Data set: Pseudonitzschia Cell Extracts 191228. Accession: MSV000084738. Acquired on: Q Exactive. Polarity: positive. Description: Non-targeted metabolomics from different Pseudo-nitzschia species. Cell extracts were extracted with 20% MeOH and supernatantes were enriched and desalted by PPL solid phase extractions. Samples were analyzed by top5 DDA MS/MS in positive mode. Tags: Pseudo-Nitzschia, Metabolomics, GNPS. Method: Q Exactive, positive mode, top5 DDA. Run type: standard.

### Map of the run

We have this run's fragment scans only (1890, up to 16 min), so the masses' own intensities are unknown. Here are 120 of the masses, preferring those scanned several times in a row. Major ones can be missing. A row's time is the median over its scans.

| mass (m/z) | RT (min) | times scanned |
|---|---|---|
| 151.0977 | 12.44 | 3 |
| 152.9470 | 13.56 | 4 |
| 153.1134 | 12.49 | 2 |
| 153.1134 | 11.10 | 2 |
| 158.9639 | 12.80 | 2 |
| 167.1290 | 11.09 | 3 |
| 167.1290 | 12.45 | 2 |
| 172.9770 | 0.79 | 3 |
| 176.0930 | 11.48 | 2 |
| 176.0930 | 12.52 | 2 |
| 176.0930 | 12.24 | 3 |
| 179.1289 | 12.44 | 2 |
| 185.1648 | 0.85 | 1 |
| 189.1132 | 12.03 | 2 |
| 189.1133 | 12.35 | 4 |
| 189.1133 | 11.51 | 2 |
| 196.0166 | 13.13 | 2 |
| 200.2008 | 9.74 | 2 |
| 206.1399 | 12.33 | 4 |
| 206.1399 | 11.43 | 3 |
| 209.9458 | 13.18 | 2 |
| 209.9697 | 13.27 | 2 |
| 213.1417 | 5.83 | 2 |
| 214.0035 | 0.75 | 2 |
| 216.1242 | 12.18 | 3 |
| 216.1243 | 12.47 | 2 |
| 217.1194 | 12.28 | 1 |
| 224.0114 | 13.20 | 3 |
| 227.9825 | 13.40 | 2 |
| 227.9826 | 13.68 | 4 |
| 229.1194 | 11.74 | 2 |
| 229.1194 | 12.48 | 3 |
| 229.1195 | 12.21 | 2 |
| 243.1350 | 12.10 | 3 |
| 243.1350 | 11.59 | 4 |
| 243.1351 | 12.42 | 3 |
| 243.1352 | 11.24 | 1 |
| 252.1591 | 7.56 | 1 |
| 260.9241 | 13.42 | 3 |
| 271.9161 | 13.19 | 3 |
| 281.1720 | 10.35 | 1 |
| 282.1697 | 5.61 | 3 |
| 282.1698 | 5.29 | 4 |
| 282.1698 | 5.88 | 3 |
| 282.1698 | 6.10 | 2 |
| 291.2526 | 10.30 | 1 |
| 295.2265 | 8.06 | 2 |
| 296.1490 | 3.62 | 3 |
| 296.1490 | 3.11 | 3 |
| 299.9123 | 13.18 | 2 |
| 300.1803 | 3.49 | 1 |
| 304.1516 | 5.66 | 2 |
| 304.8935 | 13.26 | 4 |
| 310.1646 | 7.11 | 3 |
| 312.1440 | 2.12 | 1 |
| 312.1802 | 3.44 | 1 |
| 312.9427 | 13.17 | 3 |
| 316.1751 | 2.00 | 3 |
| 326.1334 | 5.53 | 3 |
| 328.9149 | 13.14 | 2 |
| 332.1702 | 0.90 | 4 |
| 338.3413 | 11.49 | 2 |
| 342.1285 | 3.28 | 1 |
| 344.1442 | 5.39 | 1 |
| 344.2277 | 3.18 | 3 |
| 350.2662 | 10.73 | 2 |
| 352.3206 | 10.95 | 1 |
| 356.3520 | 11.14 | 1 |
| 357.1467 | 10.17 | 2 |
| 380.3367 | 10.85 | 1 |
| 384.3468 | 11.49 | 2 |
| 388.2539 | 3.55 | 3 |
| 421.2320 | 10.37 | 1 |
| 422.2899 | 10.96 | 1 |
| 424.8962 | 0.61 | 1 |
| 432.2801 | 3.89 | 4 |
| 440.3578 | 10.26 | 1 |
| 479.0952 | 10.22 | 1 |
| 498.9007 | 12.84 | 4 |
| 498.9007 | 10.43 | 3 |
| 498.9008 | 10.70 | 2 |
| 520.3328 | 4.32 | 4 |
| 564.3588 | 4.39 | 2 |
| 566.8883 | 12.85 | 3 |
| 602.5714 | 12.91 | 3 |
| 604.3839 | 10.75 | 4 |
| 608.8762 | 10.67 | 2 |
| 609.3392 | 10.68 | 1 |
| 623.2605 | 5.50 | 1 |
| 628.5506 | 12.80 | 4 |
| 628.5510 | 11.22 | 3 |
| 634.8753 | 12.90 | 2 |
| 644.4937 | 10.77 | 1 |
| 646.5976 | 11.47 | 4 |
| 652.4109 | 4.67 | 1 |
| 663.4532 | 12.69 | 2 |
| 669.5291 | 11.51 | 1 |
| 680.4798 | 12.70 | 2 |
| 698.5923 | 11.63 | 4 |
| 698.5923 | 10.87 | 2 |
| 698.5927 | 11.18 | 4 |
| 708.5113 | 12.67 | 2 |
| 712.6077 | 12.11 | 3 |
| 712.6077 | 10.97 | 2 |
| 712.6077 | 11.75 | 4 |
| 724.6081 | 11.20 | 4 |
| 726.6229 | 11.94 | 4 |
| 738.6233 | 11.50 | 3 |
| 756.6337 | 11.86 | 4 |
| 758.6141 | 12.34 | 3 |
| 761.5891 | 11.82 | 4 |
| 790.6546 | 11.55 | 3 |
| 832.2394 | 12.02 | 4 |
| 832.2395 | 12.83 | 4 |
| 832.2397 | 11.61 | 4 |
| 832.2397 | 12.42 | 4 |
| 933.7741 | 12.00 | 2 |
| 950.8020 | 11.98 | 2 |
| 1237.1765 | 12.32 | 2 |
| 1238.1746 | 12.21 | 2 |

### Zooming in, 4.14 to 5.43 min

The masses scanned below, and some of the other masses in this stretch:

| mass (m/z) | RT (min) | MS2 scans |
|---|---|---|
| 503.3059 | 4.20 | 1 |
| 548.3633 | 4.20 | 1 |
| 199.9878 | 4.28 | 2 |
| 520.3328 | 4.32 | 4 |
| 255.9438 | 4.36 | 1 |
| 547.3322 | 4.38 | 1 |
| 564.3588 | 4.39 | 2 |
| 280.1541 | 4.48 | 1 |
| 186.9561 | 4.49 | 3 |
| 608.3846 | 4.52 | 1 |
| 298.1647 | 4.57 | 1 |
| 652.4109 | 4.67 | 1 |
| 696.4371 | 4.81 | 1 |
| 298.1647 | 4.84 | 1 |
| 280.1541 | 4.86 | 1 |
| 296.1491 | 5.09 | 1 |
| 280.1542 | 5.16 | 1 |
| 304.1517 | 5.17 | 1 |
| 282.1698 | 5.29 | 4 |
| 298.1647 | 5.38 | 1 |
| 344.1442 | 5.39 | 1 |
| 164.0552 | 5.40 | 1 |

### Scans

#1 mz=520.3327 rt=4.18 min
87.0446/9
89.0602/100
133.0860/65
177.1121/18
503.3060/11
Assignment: [M+NH4]+ of undecaethylene glycol (C22H46O12); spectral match. OCCOCCOCCOCCOCCOCCOCCOCCOCCOCCOCCO. Compound class: Organic oxygen compounds > Organooxygen compounds.
Peaks:
- 177.1121 C8H17O4+ from *CCOCCOCCOCCO
- 133.0860 C6H13O3+ from *CCOCCOCCO
- 89.0602 C4H9O2+ from *CCOCCO
- 87.0446 C4H7O2+

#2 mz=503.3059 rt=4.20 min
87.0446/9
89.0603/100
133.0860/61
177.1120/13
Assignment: Level 2: undecaethylene glycol | C22H46O12 | [M+H]+ | OCCOCCOCCOCCOCCOCCOCCOCCOCCOCCOCCO.
Peaks:
- 177.1120 C8H17O4+ from *CCOCCOCCOCCO
- 133.0860 C6H13O3+ from *CCOCCOCCO
- 89.0603 C4H9O2+ from *CCOCCO
- 87.0446 C4H7O2+

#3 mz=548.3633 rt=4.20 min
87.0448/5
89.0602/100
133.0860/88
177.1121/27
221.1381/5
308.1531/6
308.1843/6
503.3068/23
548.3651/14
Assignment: C24H54NO12+; most likely C24H50O12 as [M+NH4]+. No structure assigned. Likely class: Organooxygen compounds.
Peaks:
- 548.3651 C24H54NO12+ (precursor)
- 503.3068 C22H47O12+ (C2H7N lost)
- 221.1381 C10H21O5+
- 177.1121 C8H17O4+
- 133.0860 C6H13O3+
- 89.0602 C4H9O2+
- 87.0448 C4H7O2+
Candidates for C24H50O12 [M+NH4]+, with the chance of each:
- CCOCCOCCOCCOCCOCCOCCOCCOCCOCCOCCOCCO (in silico): 0.13
- other: 0.87

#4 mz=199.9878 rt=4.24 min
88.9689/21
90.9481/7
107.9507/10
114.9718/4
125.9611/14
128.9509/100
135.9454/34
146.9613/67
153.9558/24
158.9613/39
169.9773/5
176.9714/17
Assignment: Likely inorganic or metal-containing ion.

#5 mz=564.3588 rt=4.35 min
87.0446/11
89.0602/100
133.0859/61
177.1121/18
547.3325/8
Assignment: [M+NH4]+, C24H50O13, OCCOCCOCCOCCOCCOCCOCCOCCOCCOCCOCCOCCO, dodecaethylene glycol [level 2].
Peaks:
- 547.3325 C24H51O13+ (NH3 lost)
- 177.1121 C8H17O4+ from *CCOCCOCCOCCO
- 133.0859 C6H13O3+ from *CCOCCOCCO
- 89.0602 C4H9O2+ from *CCOCCO
- 87.0446 C4H7O2+

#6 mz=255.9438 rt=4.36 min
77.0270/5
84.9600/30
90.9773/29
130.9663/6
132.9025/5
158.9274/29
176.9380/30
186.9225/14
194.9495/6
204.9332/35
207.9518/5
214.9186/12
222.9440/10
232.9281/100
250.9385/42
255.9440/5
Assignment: Likely inorganic or metal-containing ion.

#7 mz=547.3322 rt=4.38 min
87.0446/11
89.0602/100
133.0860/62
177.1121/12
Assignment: Appears at about the same time as scan 5, and the two masses fit one molecule, C24H50O13, as [M+NH4]+ there and [M+H]+ here. Likely dodecaethylene glycol, OCCOCCOCCOCCOCCOCCOCCOCCOCCOCCOCCOCCO (C24H50O13, [M+H]+). Likely class: Organooxygen compounds.
Peaks:
- 177.1121 C8H17O4+ from *CCOCCOCCOCCO
- 133.0860 C6H13O3+ from *CCOCCOCCO
- 89.0602 C4H9O2+ from *CCOCCO
- 87.0446 C4H7O2+
Candidates for C24H50O13 [M+H]+, with the chance of each:
- dodecaethylene glycol, OCCOCCOCCOCCOCCOCCOCCOCCOCCOCCOCCOCCO: 0.84
- other: 0.16

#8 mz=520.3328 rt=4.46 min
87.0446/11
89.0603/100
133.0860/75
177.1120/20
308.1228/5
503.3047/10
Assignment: C22H46O12, seen as [M+NH4]+. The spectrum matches undecaethylene glycol, OCCOCCOCCOCCOCCOCCOCCOCCOCCOCCOCCO (MSI level 2).
Peaks:
- 177.1120 C8H17O4+ from *CCOCCOCCOCCO
- 133.0860 C6H13O3+ from *CCOCCOCCO
- 89.0603 C4H9O2+ from *CCOCCO
- 87.0446 C4H7O2+

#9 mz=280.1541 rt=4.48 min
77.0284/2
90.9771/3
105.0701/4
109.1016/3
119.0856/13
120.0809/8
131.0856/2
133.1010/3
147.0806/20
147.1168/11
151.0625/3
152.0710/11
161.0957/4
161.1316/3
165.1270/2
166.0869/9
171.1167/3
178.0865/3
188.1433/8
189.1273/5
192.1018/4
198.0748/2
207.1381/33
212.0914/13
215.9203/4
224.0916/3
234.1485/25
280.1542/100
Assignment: The ion is C15H22NO4+.
Peaks:
- 280.1542 C15H22NO4+ (precursor)
- 234.1485 C14H20NO2+ (CH2O2 lost)
- 224.0916 C11H14NO4+ (C4H8 lost)
- 212.0914 C10H14NO4+ (C5H8 lost)
- 207.1381 C13H19O2+ (C2H3NO2 lost)
- 192.1018 C11H14NO2+ (C4H8O2 lost)
- 189.1273 C13H17O+ (C2H5NO3 lost)
- 188.1433 C13H18N+ (C2H4O4 lost)
- 178.0865 C10H12NO2+
- 171.1167 C13H15+
- 166.0869 C9H12NO2+
- 165.1270 C11H17O+
- 161.0957 C11H13O+
- 152.0710 C8H10NO2+
- 147.1168 C11H15+
- 147.0806 C10H11O+
- 133.1010 C10H13+
- 131.0856 C10H11+
- 120.0809 C8H10N+
- 119.0856 C9H11+
- 109.1016 C8H13+
- 105.0701 C8H9+

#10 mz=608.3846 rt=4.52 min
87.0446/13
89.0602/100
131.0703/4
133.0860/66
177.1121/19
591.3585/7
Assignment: Level 3: C26H54O14 | [M+NH4]+ | HO-PEG13-OH or isomer | OCCOCCOCCOCCOCCOCCOCCOCCOCCOCCOCCOCCOCCO.
Peaks:
- 177.1121 C8H17O4+
- 133.0860 C6H13O3+
- 89.0602 C4H9O2+
- 87.0446 C4H7O2+

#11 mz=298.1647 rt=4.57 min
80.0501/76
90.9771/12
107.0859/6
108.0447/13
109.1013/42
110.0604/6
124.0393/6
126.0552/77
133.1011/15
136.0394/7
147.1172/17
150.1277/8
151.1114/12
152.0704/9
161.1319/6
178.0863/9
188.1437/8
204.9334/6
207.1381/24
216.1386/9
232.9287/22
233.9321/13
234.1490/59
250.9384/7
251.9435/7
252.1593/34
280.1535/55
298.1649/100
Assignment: C15H24NO5+; most likely C15H23NO5 as [M+H]+. No structure assigned.
Peaks:
- 298.1649 C15H24NO5+ (precursor)
- 252.1593 C14H22NO3+ (CH2O2 lost)
- 234.1490 C14H20NO2+ (CH2O2 + H2O lost)
- 216.1386 C14H18NO+
- 207.1381 C13H19O2+ (C2H5NO3 lost)
- 188.1437 C13H18N+
- 178.0863 C10H12NO2+
- 152.0704 C8H10NO2+
- 151.1114 C10H15O+
- 150.1277 C10H16N+
- 147.1172 C11H15+
- 136.0394 C7H6NO2+
- 133.1011 C10H13+
- 126.0552 C6H8NO2+
- 124.0393 C6H6NO2+
- 110.0604 C6H8NO+
- 109.1013 C8H13+
- 108.0447 C6H6NO+
- 107.0859 C8H11+
- 80.0501 C5H6N+

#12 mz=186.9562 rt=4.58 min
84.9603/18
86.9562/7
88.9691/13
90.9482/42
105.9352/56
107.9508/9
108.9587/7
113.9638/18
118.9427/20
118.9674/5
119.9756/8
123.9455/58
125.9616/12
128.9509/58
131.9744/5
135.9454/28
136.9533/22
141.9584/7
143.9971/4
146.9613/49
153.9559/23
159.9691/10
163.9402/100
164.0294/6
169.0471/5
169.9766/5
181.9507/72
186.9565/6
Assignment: Likely inorganic or metal-containing ion.

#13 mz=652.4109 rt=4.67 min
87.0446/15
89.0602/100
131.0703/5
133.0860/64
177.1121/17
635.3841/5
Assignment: [M+NH4]+ of C28H58O15. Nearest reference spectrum HO-PEG14-OH, OCCOCCOCCOCCOCCOCCOCCOCCOCCOCCOCCOCCOCCOCCO; the fit is partial, so an isomer is as likely.
Peaks:
- 177.1121 C8H17O4+
- 133.0860 C6H13O3+
- 131.0703 C6H11O3+
- 89.0602 C4H9O2+
- 87.0446 C4H7O2+

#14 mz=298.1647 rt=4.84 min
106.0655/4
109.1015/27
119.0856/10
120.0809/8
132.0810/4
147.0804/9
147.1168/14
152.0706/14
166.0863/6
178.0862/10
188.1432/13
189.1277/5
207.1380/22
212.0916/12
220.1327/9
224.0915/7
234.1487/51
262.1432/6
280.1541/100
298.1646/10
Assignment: C15H24NO5+; most likely C15H23NO5 as [M+H]+. No structure assigned.
Peaks:
- 298.1646 C15H24NO5+ (precursor)
- 280.1541 C15H22NO4+ (H2O lost)
- 234.1487 C14H20NO2+ (CH2O2 + H2O lost)
- 224.0915 C11H14NO4+ (C4H10O lost)
- 212.0916 C10H14NO4+ (C5H10O lost)
- 207.1380 C13H19O2+ (C2H5NO3 lost)
- 189.1277 C13H17O+
- 188.1432 C13H18N+
- 178.0862 C10H12NO2+
- 166.0863 C9H12NO2+
- 152.0706 C8H10NO2+
- 147.1168 C11H15+
- 147.0804 C10H11O+
- 132.0810 C9H10N+
- 120.0809 C8H10N+
- 119.0856 C9H11+
- 109.1015 C8H13+
- 106.0655 C7H8N+

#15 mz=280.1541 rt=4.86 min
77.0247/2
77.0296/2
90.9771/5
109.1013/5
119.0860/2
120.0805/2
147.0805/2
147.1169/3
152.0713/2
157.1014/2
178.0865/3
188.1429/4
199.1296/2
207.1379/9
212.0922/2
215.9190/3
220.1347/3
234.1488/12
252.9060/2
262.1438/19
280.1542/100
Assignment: The ion is C15H22NO4+.
Peaks:
- 280.1542 C15H22NO4+ (precursor)
- 262.1438 C15H20NO3+ (H2O lost)
- 234.1488 C14H20NO2+ (CH2O2 lost)
- 220.1347 C13H18NO2+ (C2H4O2 lost)
- 212.0922 C10H14NO4+ (C5H8 lost)
- 207.1379 C13H19O2+ (C2H3NO2 lost)
- 178.0865 C10H12NO2+
- 157.1014 C12H13+
- 152.0713 C8H10NO2+
- 147.1169 C11H15+
- 147.0805 C10H11O+
- 120.0805 C8H10N+
- 119.0860 C9H11+
- 109.1013 C8H13+

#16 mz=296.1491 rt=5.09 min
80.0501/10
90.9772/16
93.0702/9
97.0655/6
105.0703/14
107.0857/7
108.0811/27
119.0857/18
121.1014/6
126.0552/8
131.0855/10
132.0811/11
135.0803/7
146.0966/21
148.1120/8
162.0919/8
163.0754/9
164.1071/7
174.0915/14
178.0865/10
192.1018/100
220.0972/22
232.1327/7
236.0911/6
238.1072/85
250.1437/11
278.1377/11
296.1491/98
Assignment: C15H22NO5+; most likely C15H21NO5 as [M+H]+. No structure assigned.
Peaks:
- 296.1491 C15H22NO5+ (precursor)
- 250.1437 C14H20NO3+ (CH2O2 lost)
- 238.1072 C12H16NO4+ (C3H6O lost)
- 220.0972 C12H14NO3+ (C3H8O2 lost)
- 192.1018 C11H14NO2+
- 178.0865 C10H12NO2+
- 174.0915 C11H12NO+
- 164.1071 C10H14NO+
- 163.0754 C10H11O2+
- 162.0919 C10H12NO+
- 148.1120 C10H14N+
- 146.0966 C10H12N+
- 135.0803 C9H11O+
- 132.0811 C9H10N+
- 131.0855 C10H11+
- 126.0552 C6H8NO2+
- 121.1014 C9H13+
- 119.0857 C9H11+
- 108.0811 C7H10N+
- 107.0857 C8H11+
- 105.0703 C8H9+
- 97.0655 C6H9O+
- 93.0702 C7H9+
- 80.0501 C5H6N+

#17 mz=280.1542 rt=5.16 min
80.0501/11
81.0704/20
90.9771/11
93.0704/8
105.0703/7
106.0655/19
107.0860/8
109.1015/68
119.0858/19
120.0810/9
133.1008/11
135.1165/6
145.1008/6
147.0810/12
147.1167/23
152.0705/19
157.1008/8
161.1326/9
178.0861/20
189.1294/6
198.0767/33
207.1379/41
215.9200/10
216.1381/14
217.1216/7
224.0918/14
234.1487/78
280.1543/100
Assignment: The ion is C15H22NO4+.
Peaks:
- 280.1543 C15H22NO4+ (precursor)
- 234.1487 C14H20NO2+ (CH2O2 lost)
- 224.0918 C11H14NO4+ (C4H8 lost)
- 216.1381 C14H18NO+ (CH2O2 + H2O lost)
- 207.1379 C13H19O2+ (C2H3NO2 lost)
- 198.0767 C9H12NO4+ (C6H10 lost)
- 178.0861 C10H12NO2+
- 161.1326 C12H17+
- 157.1008 C12H13+
- 152.0705 C8H10NO2+
- 147.1167 C11H15+
- 147.0810 C10H11O+
- 145.1008 C11H13+
- 135.1165 C10H15+
- 133.1008 C10H13+
- 120.0810 C8H10N+
- 119.0858 C9H11+
- 109.1015 C8H13+
- 107.0860 C8H11+
- 106.0655 C7H8N+
- 105.0703 C8H9+
- 93.0704 C7H9+
- 81.0704 C6H9+
- 80.0501 C5H6N+

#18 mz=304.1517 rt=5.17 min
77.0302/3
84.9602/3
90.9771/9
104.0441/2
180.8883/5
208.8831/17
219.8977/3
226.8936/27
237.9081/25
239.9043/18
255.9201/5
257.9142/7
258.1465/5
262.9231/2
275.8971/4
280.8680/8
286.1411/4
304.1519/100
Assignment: The ion is C15H23NNaO4+. Another ion of the same compound would help confirm this.

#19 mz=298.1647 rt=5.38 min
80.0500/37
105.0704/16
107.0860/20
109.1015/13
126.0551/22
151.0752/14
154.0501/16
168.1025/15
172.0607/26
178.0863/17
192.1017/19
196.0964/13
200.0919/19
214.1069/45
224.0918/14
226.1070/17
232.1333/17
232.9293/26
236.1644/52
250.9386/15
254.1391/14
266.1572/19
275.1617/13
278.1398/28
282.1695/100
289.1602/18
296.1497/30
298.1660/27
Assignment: C15H24NO5+; most likely C15H23NO5 as [M+H]+. No structure assigned.
Peaks:
- 298.1660 C15H24NO5+ (precursor)
- 254.1391 C13H20NO4+ (C2H4O lost)
- 236.1644 C14H22NO2+ (CH2O3 lost)
- 232.1333 C14H18NO2+
- 226.1070 C11H16NO4+ (C4H8O lost)
- 224.0918 C11H14NO4+ (C4H10O lost)
- 200.0919 C9H14NO4+ (C6H10O lost)
- 196.0964 C10H14NO3+
- 192.1017 C11H14NO2+
- 178.0863 C10H12NO2+
- 172.0607 C7H10NO4+
- 168.1025 C9H14NO2+
- 154.0501 C7H8NO3+
- 151.0752 C9H11O2+
- 126.0551 C6H8NO2+
- 109.1015 C8H13+
- 107.0860 C8H11+
- 105.0704 C8H9+
- 80.0500 C5H6N+
Candidates for C15H23NO5 [M+H]+, with the chance of each:
- CC(=CCC=C(C)C1CNC(C(=O)O)C1CC(=O)O)CO: 0.16
- other: 0.84

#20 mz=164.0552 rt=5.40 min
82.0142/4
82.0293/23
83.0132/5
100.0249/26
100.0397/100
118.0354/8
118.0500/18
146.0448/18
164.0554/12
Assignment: The ion is C5H10NO5+. Likely class: Carboxylic acids and derivatives.
Peaks:
- 164.0554 C5H10NO5+ (precursor)
- 146.0448 C5H8NO4+ (H2O lost)
- 118.0500 C4H8NO3+ (CH2O2 lost)
- 100.0397 C4H6NO2+ (CH2O2 + H2O lost)
- 83.0132 C4H3O2+
- 82.0293 C4H4NO+

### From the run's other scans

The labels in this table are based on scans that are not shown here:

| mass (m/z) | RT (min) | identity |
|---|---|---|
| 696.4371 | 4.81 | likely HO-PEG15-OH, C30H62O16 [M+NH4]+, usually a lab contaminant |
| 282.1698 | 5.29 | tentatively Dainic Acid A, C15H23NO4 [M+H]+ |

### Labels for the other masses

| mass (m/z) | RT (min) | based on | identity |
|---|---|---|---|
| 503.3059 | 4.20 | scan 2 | putatively undecaethylene glycol, C22H46O12 [M+H]+, usually a lab contaminant |
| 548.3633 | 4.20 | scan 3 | probably C24H50O12 [M+NH4]+ |
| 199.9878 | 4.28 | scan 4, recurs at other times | probably an inorganic or metal-containing ion (perhaps background, or a peak's tail) |
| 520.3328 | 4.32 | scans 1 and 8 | putatively undecaethylene glycol, C22H46O12 [M+NH4]+, usually a lab contaminant |
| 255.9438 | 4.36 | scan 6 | probably an inorganic or metal-containing ion |
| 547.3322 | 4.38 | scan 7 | likely dodecaethylene glycol, C24H50O13 [M+H]+, usually a lab contaminant |
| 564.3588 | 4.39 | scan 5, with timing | probably [M+NH4]+ of the molecule that gives 547.3322 (likely dodecaethylene glycol), usually a lab contaminant |
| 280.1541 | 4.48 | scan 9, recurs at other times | C15H22NO4+ (perhaps background, or a peak's tail) |
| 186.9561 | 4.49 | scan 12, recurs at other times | probably an inorganic or metal-containing ion (perhaps background, or a peak's tail) |
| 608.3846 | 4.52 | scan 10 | tentatively HO-PEG13-OH or an isomer, C26H54O14 [M+NH4]+, usually a lab contaminant |
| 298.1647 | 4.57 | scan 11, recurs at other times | probably C15H23NO5 [M+H]+ (perhaps background, or a peak's tail) |
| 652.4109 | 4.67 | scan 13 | tentatively HO-PEG14-OH or an isomer, C28H58O15 [M+NH4]+, usually a lab contaminant |
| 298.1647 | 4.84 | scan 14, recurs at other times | probably C15H23NO5 [M+H]+ (perhaps background, or a peak's tail) |
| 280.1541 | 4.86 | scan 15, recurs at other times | C15H22NO4+ (perhaps background, or a peak's tail) |
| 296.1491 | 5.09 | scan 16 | probably C15H21NO5 [M+H]+ |
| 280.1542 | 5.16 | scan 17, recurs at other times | C15H22NO4+ (perhaps background, or a peak's tail) |
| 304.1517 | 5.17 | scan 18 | probably C15H23NNaO4+ |
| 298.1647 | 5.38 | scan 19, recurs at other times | probably C15H23NO5 [M+H]+ (perhaps background, or a peak's tail) |
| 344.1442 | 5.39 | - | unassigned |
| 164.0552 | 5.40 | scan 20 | C5H10NO5+ |

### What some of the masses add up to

- At 4.38 min, 2 masses probably come from one molecule, likely dodecaethylene glycol (C24H50O13), usually a lab contaminant: 547.3322 [M+H]+ and 564.3588 [M+NH4]+.